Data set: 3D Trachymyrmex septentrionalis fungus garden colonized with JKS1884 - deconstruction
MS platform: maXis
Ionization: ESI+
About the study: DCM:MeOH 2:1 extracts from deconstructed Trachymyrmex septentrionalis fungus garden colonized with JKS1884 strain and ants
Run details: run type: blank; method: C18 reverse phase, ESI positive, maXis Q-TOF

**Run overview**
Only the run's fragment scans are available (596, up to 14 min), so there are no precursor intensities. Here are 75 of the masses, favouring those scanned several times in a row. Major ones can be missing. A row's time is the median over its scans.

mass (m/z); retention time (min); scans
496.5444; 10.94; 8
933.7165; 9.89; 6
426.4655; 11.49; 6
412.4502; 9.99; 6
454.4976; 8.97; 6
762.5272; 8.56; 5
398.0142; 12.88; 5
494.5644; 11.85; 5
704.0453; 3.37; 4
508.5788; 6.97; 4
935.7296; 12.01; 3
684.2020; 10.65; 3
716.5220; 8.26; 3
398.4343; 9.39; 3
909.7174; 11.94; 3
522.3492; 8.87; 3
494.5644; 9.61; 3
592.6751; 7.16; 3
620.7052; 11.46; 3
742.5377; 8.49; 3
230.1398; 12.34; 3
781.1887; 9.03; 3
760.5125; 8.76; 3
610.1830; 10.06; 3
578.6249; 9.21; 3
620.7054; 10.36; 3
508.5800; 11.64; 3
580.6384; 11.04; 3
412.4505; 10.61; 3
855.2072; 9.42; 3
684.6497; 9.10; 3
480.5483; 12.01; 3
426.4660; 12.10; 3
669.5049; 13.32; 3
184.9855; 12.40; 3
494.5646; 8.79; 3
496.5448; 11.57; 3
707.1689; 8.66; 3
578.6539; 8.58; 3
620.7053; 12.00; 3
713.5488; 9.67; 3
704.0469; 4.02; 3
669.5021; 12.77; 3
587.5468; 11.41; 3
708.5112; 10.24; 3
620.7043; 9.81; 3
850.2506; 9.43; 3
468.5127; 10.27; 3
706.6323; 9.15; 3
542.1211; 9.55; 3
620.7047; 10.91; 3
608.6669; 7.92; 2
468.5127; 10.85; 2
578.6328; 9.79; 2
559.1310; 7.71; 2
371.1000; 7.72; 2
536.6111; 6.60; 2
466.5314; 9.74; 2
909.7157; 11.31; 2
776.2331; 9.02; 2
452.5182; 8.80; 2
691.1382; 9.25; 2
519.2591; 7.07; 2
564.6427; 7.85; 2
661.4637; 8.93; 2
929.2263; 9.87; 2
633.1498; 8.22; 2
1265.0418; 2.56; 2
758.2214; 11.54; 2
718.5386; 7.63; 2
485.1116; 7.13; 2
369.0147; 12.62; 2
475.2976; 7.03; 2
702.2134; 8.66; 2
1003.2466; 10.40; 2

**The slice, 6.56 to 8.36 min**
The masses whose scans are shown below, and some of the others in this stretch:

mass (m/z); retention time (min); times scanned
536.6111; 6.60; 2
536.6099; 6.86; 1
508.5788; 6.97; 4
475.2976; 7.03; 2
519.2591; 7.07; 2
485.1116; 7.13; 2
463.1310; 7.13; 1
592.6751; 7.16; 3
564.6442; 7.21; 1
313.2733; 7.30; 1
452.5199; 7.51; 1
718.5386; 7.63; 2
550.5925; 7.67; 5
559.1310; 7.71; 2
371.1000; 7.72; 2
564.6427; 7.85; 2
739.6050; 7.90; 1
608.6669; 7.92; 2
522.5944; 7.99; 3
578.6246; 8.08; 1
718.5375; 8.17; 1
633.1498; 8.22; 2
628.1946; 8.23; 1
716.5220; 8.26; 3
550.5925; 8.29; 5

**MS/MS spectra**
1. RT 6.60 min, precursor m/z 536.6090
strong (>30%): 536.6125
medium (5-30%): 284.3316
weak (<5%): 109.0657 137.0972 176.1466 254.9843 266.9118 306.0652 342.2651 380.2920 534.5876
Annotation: Ion formula probably C37H78N+. A better scan would help confirm this.

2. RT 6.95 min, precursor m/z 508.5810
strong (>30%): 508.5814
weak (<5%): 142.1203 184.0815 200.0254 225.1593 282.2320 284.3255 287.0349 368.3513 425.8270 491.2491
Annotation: Ion formula probably C35H74N+. A better scan would help confirm this.

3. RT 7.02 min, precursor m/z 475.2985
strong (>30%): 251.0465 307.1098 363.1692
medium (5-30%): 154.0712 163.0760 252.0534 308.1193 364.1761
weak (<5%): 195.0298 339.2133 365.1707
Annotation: Ion C28H44O4P+, likely [M+H]+ of C28H43O4P; structure open. Confidence 0.89.

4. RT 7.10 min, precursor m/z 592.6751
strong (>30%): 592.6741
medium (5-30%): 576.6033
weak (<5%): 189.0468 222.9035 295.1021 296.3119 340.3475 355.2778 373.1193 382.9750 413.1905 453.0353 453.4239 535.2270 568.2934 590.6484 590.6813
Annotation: Ion formula probably C41H86N+. A better scan would help confirm this.

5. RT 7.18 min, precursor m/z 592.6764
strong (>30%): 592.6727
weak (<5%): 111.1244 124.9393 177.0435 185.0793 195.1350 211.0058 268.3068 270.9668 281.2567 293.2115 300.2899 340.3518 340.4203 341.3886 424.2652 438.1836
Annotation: Ion formula probably C41H86N+. A better scan would help confirm this.

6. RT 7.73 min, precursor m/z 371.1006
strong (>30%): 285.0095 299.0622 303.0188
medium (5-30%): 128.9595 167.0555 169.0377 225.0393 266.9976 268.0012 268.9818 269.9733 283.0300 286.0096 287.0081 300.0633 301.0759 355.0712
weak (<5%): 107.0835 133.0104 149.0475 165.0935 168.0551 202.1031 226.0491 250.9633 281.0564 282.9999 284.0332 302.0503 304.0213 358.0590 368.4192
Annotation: Reads as siloxane background ion. Confidence 0.95.

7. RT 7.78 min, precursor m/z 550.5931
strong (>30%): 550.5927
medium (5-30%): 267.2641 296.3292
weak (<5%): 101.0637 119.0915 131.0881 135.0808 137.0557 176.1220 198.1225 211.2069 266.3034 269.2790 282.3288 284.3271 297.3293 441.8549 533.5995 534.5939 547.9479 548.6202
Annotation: Ion formula probably C37H76NO+. A better scan would help confirm this.

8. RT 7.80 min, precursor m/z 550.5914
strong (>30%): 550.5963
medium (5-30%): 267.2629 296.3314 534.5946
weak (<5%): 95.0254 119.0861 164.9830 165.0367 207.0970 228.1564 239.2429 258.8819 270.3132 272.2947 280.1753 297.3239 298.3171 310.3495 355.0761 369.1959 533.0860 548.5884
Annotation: Peaks explained: 296.3314 C20H42N+, 272.2947 C17H38NO+. Ion formula probably C37H76NO+.

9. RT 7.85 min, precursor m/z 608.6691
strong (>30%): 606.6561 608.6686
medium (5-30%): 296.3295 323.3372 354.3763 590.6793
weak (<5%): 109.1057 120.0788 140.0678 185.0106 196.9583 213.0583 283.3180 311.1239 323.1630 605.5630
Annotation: Ion formula probably C41H86NO+.

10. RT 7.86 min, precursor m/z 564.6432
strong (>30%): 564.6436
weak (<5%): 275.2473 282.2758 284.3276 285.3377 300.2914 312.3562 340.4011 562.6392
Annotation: Ion formula probably C39H82N+.

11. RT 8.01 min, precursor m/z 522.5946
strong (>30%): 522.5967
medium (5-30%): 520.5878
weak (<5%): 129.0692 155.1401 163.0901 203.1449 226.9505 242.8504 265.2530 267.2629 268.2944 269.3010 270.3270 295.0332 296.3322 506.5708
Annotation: Ion formula probably C36H76N+. A better scan would help confirm this.

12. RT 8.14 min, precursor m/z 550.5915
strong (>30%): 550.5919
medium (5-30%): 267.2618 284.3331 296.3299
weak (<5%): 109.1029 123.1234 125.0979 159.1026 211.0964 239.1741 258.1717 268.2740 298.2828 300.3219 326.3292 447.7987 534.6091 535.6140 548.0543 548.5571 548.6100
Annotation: Ion formula probably C37H76NO+. A better scan would help confirm this.

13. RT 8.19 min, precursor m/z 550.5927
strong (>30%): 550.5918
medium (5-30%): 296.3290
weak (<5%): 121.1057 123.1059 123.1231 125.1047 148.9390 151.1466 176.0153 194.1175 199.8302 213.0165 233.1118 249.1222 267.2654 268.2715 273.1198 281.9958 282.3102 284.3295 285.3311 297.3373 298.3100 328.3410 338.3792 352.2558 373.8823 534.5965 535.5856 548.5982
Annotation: Ion formula probably C37H76NO+. A better scan would help confirm this.

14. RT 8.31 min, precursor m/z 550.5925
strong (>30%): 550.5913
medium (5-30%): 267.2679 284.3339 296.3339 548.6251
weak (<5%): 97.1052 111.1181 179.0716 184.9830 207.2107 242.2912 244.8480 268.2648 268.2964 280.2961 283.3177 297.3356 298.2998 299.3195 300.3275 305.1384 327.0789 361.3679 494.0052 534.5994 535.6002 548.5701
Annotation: Ion formula probably C37H76NO+. A better scan would help confirm this.

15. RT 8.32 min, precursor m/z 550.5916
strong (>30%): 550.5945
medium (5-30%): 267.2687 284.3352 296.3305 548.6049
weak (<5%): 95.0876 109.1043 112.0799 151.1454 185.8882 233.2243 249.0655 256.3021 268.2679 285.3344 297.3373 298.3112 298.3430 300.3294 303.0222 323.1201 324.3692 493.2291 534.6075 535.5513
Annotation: Ion formula probably C37H76NO+. A better scan would help confirm this.

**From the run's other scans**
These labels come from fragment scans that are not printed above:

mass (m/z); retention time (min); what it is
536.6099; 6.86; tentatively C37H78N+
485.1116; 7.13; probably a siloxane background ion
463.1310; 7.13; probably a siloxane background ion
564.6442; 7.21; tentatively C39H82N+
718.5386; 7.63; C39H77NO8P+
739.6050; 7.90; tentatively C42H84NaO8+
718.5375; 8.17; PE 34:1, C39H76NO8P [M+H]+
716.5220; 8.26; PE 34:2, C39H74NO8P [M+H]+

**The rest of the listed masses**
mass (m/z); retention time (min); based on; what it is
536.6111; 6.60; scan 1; tentatively C37H78N+
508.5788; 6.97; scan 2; tentatively C35H74N+
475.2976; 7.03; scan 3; probably C28H43O4P [M+H]+
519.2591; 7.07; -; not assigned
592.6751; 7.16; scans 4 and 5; tentatively C41H86N+
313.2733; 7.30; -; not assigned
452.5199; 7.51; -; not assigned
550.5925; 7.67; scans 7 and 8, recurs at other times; tentatively C37H76NO+ (perhaps background, or a peak's tail)
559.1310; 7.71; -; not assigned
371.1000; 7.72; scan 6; probably a siloxane background ion
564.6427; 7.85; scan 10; tentatively C39H82N+
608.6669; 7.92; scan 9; tentatively C41H86NO+
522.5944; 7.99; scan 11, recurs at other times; tentatively C36H76N+ (perhaps background, or a peak's tail)
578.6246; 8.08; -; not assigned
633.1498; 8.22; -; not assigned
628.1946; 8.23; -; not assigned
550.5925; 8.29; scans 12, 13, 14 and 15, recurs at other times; tentatively C37H76NO+ (perhaps background, or a peak's tail)